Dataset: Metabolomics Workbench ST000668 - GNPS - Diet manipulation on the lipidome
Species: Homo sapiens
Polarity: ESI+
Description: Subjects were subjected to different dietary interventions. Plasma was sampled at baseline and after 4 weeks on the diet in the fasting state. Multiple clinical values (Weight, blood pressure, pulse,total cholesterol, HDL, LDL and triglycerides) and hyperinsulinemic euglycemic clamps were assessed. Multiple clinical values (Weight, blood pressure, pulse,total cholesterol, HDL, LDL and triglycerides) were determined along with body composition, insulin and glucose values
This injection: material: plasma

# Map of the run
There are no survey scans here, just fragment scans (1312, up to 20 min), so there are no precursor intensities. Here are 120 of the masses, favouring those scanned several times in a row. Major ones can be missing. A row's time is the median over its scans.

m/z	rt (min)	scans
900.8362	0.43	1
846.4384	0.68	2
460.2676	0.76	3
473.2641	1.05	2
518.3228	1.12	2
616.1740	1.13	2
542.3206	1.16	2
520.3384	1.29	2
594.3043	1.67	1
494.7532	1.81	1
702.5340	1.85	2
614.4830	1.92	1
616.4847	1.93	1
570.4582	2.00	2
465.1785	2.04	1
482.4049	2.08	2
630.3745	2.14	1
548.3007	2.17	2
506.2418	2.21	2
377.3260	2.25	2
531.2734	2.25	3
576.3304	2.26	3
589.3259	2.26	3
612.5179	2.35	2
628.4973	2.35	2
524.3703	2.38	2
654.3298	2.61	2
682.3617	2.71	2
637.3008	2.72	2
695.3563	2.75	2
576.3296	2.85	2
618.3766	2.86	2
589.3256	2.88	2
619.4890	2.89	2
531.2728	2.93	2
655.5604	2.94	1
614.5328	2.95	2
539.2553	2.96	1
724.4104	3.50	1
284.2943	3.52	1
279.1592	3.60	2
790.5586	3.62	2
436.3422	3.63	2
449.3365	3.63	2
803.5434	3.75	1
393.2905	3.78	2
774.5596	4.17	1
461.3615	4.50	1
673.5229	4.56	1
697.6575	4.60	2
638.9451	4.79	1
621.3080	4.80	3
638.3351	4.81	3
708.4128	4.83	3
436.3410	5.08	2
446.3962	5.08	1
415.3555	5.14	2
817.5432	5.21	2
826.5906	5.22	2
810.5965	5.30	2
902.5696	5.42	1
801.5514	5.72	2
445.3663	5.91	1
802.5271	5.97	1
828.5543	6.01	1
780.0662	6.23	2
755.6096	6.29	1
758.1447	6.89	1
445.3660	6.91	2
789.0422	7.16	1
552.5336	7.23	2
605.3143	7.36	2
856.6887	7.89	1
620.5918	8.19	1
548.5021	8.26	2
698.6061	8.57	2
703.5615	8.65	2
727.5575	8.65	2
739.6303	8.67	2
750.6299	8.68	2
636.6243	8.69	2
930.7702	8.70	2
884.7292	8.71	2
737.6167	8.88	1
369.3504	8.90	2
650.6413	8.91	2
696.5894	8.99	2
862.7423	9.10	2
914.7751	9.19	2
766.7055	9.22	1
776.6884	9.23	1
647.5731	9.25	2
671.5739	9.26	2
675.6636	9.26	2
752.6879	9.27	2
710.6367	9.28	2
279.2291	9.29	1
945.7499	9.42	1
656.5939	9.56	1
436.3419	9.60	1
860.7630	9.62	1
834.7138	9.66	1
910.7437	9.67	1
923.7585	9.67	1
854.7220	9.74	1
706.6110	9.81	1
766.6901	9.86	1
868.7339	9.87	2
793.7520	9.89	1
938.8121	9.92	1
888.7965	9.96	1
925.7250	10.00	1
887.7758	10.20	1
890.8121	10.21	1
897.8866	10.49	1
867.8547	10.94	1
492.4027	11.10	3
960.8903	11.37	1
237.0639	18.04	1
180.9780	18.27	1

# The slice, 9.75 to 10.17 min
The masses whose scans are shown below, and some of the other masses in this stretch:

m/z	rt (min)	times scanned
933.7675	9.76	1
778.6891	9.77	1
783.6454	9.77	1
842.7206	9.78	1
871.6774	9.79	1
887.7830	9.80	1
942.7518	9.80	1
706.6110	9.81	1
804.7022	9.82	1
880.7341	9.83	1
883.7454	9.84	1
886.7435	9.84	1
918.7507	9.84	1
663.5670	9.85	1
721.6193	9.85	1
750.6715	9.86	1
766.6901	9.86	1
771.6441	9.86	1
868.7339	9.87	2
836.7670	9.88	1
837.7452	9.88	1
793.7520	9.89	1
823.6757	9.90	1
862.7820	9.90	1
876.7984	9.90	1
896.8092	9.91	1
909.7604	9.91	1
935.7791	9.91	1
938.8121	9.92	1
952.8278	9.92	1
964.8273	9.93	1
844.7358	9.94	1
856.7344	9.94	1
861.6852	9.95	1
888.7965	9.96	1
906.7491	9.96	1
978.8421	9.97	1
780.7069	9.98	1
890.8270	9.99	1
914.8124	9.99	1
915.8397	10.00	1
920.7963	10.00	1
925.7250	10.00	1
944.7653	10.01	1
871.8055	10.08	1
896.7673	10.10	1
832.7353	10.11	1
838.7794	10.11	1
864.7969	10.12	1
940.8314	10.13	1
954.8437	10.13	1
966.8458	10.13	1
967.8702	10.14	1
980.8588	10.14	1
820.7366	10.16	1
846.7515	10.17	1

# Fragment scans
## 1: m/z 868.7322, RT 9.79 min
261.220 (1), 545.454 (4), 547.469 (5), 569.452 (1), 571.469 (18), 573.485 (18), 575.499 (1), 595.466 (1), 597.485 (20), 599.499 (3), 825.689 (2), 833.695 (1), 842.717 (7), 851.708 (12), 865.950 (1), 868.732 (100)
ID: Level 3: TG 52:6 | C55H94O6 | [M+NH4]+.
Peak formulas, by exact mass: m/z 261.220 C18H29O+; m/z 545.454 C35H61O4+; m/z 547.469 C35H63O4+; m/z 571.469 C37H63O4+; m/z 573.485 C37H65O4+; m/z 597.485 C39H65O4+; m/z 599.499 C39H67O4+; m/z 851.708 C55H95O6+ (NH3 lost); m/z 868.732 precursor

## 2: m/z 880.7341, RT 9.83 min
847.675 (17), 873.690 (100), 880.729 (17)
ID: Tentative composition C56H98NO6+. Much of the strong signal is not assigned to this ion.

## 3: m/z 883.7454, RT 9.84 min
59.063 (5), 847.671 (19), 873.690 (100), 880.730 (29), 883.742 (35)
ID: Tentative composition C55H99N2O6+. This ion alone may not settle the call. Much of the strong signal is not assigned to this ion.

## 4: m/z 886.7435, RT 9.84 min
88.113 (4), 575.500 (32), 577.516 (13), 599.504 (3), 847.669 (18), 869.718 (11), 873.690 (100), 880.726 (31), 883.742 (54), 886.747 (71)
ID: The ion is C55H100NO7+. This scan alone may not settle the call. Much of the strong signal is not assigned to this ion.

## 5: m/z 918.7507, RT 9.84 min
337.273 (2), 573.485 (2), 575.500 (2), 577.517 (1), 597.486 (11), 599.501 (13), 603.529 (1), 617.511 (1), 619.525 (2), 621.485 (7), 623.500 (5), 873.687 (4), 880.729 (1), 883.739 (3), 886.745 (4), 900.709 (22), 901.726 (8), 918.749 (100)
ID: Lipid: TG 56:9 (C59H96O6, [M+NH4]+). Sum composition; the individual chains are not resolved.
Peak formulas, by exact mass: m/z 337.273 C21H37O3+; m/z 573.485 C37H65O4+; m/z 575.500 C37H67O4+; m/z 597.486 C39H65O4+; m/z 599.501 C39H67O4+; m/z 617.511 C39H69O5+; m/z 621.485 C41H65O4+; m/z 623.500 C41H67O4+; m/z 883.739 C59H97NO4+•; m/z 901.726 C59H97O6+ (NH3 lost); m/z 918.749 precursor

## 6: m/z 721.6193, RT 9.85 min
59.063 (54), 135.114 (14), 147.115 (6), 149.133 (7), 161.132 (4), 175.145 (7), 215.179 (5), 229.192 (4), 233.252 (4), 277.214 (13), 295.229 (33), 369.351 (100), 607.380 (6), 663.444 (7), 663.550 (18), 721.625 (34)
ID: Tentative composition C47H81N2O3+. This ion alone may not settle the call. Estimated probability 0.77.
Peak formulas, by exact mass: m/z 135.114 C5H15N2O2+; m/z 149.133 C11H17+; m/z 161.132 C12H17+; m/z 175.145 C8H19N2O2+; m/z 215.179 C16H23+; m/z 295.229 C21H29N+•; m/z 369.351 C27H45+; m/z 663.550 C43H71N2O3+ (C4H10 lost); m/z 721.625 precursor

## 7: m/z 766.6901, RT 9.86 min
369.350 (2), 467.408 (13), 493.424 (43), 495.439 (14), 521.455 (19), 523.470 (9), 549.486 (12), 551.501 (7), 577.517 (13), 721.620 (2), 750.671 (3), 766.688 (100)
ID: triacylglycerol; TG 44:1; C47H88O6; [M+NH4]+.
Peak formulas, by exact mass: m/z 467.408 C29H55O4+; m/z 493.424 C31H57O4+; m/z 495.439 C31H59O4+; m/z 521.455 C33H61O4+; m/z 523.470 C33H63O4+; m/z 549.486 C35H65O4+; m/z 551.501 C35H67O4+; m/z 577.517 C37H69O4+ (C10H23NO2 lost); m/z 766.688 precursor

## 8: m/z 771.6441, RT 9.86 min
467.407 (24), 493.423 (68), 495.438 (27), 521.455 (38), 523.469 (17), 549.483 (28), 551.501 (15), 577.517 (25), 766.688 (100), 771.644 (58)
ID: Comes out with scan 7, and the two masses fit one molecule, C47H88O6, as [M+NH4]+ there and [M+Na]+ here. The ion is then C47H88NaO6+.
Peak formulas, by exact mass: m/z 549.483 C33H66NaO4+; m/z 771.644 precursor

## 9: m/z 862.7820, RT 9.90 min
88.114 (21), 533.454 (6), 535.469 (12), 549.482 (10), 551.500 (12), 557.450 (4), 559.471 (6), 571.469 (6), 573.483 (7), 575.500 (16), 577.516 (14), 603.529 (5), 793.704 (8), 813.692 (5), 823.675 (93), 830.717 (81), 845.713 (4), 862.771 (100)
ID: Tentative composition C54H104NO6+. Much of the strong signal is not assigned to this ion.

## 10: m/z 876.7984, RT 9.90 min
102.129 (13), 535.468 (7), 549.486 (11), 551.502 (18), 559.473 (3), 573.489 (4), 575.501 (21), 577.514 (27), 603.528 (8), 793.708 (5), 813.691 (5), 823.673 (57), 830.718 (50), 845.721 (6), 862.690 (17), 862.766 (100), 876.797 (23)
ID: Tentative composition C55H106NO6+. Much of the strong signal is not assigned to this ion.

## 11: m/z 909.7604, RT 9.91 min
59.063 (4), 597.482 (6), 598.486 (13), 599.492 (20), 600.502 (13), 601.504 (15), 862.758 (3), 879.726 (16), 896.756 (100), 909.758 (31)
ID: Tentative composition C57H101N2O6+. This ion alone may not settle the call. Estimated probability 0.66.
Peak formulas, by exact mass: m/z 597.482 C34H65N2O6+; m/z 598.486 C38H64NO4+; m/z 599.492 C38H65NO4+•; m/z 600.502 C38H66NO4+; m/z 601.504 C38H67NO4+•; m/z 879.726 C56H97NO6+•; m/z 896.756 C56H100N2O6+•; m/z 909.758 precursor

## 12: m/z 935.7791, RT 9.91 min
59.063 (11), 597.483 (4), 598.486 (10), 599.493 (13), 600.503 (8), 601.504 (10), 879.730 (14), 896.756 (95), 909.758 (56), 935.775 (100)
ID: Tentative composition C59H103N2O6+. This ion alone may not settle the call. Estimated probability 0.68.
Peak formulas, by exact mass: m/z 597.483 C34H65N2O6+; m/z 598.486 C38H64NO4+; m/z 599.493 C38H65NO4+•; m/z 601.504 C38H67NO4+•; m/z 896.756 C56H100N2O6+•; m/z 935.775 precursor

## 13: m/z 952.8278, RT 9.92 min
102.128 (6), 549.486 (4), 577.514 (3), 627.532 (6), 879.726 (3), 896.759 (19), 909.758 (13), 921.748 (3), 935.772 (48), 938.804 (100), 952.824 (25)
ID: Tentative composition C61H110NO6+. This scan alone may not settle the call. Much of the strong signal is not assigned to this ion.

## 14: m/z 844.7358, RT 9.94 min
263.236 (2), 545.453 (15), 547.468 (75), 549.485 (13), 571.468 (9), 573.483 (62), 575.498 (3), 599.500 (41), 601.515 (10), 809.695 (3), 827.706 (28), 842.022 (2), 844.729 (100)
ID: Formula only (level 4): ion C53H98NO6+; adduct uncertain.
Peak formulas, by exact mass: m/z 545.453 C35H61O4+; m/z 549.485 C35H65O4+; m/z 571.468 C37H63O4+; m/z 599.500 C39H67O4+; m/z 601.515 C39H69O4+; m/z 844.729 precursor

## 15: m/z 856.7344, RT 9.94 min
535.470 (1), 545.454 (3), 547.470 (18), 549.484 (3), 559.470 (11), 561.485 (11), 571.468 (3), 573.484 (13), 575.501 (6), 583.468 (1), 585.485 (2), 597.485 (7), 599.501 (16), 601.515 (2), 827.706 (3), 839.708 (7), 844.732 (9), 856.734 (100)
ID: Lipid: TG 51:5 (C54H94O6, [M+NH4]+).
Peak formulas, by exact mass: m/z 535.470 C34H63O4+; m/z 545.454 C35H61O4+; m/z 547.470 C35H63O4+; m/z 549.484 C35H65O4+; m/z 559.470 C36H63O4+; m/z 561.485 C36H65O4+; m/z 571.468 C37H63O4+; m/z 573.484 C37H65O4+; m/z 575.501 C37H67O4+; m/z 585.485 C38H65O4+; m/z 597.485 C39H65O4+; m/z 599.501 C39H67O4+; m/z 601.515 C39H69O4+; m/z 839.708 C54H95O6+ (NH3 lost); m/z 856.734 precursor

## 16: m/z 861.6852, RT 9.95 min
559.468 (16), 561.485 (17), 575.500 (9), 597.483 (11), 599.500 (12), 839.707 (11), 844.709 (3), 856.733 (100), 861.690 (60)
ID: Comes out with scan 15, and together they fit one molecule, C54H94O6, as [M+NH4]+ there and [M+Na]+ here. That would make the ion C54H94NaO6+.

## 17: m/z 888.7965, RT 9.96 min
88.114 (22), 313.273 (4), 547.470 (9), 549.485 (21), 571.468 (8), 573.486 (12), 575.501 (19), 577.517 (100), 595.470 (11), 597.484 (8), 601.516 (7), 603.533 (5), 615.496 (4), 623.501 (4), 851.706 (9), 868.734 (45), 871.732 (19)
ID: C56H106NO6+; most likely C56H102O6 as [M+NH4]+. No structure assigned. Estimated probability 0.84.
Peak formulas, by exact mass: m/z 547.470 C35H63O4+; m/z 549.485 C35H65O4+; m/z 573.486 C37H65O4+; m/z 575.501 C37H67O4+; m/z 577.517 C37H69O4+; m/z 601.516 C39H69O4+; m/z 603.533 C39H71O4+

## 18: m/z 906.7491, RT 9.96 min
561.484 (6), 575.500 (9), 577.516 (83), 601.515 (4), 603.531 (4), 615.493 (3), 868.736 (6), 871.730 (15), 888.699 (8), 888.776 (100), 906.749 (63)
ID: Tentative composition C58H100NO6+.

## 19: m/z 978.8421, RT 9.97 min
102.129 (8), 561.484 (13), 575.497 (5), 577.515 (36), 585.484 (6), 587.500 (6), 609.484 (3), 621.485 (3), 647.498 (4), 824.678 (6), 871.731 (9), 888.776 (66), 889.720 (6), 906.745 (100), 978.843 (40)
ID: Tentative composition C63H112NO6+.

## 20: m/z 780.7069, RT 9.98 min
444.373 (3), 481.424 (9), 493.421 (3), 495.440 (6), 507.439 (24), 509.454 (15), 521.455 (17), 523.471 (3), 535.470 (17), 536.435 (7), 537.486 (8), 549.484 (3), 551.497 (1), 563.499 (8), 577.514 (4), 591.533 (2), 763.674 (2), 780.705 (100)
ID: triacylglycerol; TG 45:1; C48H90O6; [M+NH4]+.
Peak formulas, by exact mass: m/z 481.424 C30H57O4+; m/z 495.440 C31H59O4+; m/z 507.439 C32H59O4+; m/z 509.454 C32H61O4+; m/z 521.455 C33H61O4+; m/z 523.471 C33H63O4+; m/z 535.470 C34H63O4+; m/z 537.486 C34H65O4+; m/z 549.484 C35H65O4+; m/z 591.533 C38H71O4+ (C10H23NO2 lost); m/z 780.705 precursor

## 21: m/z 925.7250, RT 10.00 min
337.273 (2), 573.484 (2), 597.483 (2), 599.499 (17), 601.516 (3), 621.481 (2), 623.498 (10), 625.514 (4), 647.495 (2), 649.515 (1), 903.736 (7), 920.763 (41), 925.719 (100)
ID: The ion is C59H98NaO6+.

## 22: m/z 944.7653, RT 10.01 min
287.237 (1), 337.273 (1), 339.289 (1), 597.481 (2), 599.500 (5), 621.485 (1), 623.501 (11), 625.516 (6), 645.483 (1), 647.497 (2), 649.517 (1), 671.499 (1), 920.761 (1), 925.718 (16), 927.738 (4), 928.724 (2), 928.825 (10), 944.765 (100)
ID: Lipid: TG 58:10 (C61H98O6, [M+NH4]+). Sum composition; the individual chains are not resolved.
Peak formulas, by exact mass: m/z 287.237 C20H31O+; m/z 337.273 C21H37O3+; m/z 339.289 C21H39O3+; m/z 599.500 C39H67O4+; m/z 621.485 C41H65O4+; m/z 623.501 C41H67O4+; m/z 625.516 C41H69O4+; m/z 649.517 C43H69O4+; m/z 671.499 C45H67O4+; m/z 927.738 C61H99O6+ (NH3 lost); m/z 944.765 precursor

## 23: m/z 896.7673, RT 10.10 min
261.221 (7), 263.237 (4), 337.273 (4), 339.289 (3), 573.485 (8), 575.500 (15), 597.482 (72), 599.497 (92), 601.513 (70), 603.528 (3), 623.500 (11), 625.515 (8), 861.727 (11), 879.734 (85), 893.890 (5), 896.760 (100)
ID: Precursor ion composition C57H102NO6+; no structure assigned.
Peak formulas, by exact mass: m/z 261.221 C18H29O+; m/z 263.237 C18H31O+; m/z 337.273 C21H37O3+; m/z 573.485 C37H65O4+; m/z 575.500 C37H67O4+; m/z 623.500 C41H67O4+; m/z 625.515 C41H69O4+

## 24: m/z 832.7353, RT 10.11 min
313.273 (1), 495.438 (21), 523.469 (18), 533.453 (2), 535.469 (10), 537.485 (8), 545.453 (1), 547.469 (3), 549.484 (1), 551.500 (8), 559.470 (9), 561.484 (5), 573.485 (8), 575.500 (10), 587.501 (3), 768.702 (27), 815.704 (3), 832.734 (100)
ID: [M+NH4]+ of TG 49:3, C52H94O6 (rule-based lipid annotation).
Peak formulas, by exact mass: m/z 495.438 C31H59O4+; m/z 523.469 C33H63O4+; m/z 533.453 C34H61O4+; m/z 535.469 C34H63O4+; m/z 537.485 C34H65O4+; m/z 545.453 C35H61O4+; m/z 547.469 C35H63O4+; m/z 551.500 C35H67O4+; m/z 559.470 C36H63O4+; m/z 561.484 C36H65O4+; m/z 573.485 C37H65O4+; m/z 575.500 C37H67O4+; m/z 587.501 C38H67O4+; m/z 768.702 C51H92O4+•; m/z 832.734 precursor

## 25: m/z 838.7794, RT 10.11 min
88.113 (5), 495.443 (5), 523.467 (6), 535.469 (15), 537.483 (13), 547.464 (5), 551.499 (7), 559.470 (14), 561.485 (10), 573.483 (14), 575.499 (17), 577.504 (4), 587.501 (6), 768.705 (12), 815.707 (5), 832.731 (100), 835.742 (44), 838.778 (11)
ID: Tentative composition C52H104NO6+. This scan alone may not settle the call. Much of the strong signal is not assigned to this ion.

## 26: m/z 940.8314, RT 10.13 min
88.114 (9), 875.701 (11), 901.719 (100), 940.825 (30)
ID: Tentative composition C60H110NO6+. Much of the strong signal is not assigned to this ion.

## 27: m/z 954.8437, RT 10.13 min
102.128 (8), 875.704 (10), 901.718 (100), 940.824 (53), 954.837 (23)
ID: Tentative composition C61H112NO6+. Much of the strong signal is not assigned to this ion.

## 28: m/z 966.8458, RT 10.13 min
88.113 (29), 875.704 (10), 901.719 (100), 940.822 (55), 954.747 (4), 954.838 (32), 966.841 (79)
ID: Tentative composition C62H112NO6+. This scan alone may not settle the call. Much of the strong signal is not assigned to this ion.

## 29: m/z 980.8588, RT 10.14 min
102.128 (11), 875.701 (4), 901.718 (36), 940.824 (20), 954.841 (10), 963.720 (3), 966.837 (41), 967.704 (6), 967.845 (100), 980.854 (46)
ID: Tentative composition C63H114NO6+. Much of the strong signal is not assigned to this ion.

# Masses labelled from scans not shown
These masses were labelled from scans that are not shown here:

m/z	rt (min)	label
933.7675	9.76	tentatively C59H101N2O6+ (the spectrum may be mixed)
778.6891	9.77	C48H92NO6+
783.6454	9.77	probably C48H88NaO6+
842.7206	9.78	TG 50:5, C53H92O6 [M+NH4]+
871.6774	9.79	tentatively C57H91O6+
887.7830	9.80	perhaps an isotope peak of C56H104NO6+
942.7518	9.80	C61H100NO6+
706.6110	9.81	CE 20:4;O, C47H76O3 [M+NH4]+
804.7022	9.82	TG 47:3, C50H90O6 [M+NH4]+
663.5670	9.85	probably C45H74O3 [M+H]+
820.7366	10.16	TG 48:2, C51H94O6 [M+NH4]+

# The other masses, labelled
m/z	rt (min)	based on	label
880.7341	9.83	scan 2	tentatively C56H98NO6+ (the spectrum may be mixed)
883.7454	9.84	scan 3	tentatively C55H99N2O6+ (the spectrum may be mixed)
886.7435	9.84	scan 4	probably C55H100NO7+ (the spectrum may be mixed)
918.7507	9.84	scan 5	TG 56:9, C59H96O6 [M+NH4]+
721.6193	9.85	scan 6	tentatively C47H81N2O3+
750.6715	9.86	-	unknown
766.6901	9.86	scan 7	TG 44:1, C47H88O6 [M+NH4]+
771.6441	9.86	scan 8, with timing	probably [M+Na]+ of the molecule that gives 766.6901 (TG 44:1)
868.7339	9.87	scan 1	TG 52:6, C55H94O6 [M+NH4]+
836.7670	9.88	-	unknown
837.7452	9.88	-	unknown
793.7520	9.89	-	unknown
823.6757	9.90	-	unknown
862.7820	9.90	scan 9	tentatively C54H104NO6+ (the spectrum may be mixed)
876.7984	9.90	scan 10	tentatively C55H106NO6+ (the spectrum may be mixed)
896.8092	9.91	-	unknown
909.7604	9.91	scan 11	tentatively C57H101N2O6+
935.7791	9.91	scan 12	tentatively C59H103N2O6+
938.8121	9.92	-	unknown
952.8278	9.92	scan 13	tentatively C61H110NO6+ (the spectrum may be mixed)
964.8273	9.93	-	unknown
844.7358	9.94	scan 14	C53H98NO6+
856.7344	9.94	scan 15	TG 51:5, C54H94O6 [M+NH4]+
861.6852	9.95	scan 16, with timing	probably [M+Na]+ of the molecule that gives 856.7344 (TG 51:5)
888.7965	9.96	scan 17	probably C56H102O6 [M+NH4]+
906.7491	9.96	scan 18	tentatively C58H100NO6+
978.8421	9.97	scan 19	tentatively C63H112NO6+
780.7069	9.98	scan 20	TG 45:1, C48H90O6 [M+NH4]+
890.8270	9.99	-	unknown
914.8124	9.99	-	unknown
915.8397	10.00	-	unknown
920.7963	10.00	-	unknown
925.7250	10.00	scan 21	probably C59H98NaO6+
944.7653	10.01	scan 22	TG 58:10, C61H98O6 [M+NH4]+
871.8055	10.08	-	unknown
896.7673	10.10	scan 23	C57H102NO6+
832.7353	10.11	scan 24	TG 49:3, C52H94O6 [M+NH4]+
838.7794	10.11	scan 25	tentatively C52H104NO6+ (the spectrum may be mixed)
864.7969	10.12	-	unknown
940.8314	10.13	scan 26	tentatively C60H110NO6+ (the spectrum may be mixed)
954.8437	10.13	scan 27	tentatively C61H112NO6+ (the spectrum may be mixed)
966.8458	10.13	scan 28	tentatively C62H112NO6+ (the spectrum may be mixed)
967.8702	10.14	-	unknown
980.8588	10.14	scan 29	tentatively C63H114NO6+ (the spectrum may be mixed)
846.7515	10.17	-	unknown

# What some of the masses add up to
- At 9.86 min, 2 masses probably come from one molecule, TG 44:1 (C47H88O6): 766.6901 [M+NH4]+ and 771.6441 [M+Na]+.
- At 9.94 min, 2 masses probably come from one molecule, TG 51:5 (C54H94O6): 856.7344 [M+NH4]+ and 861.6852 [M+Na]+.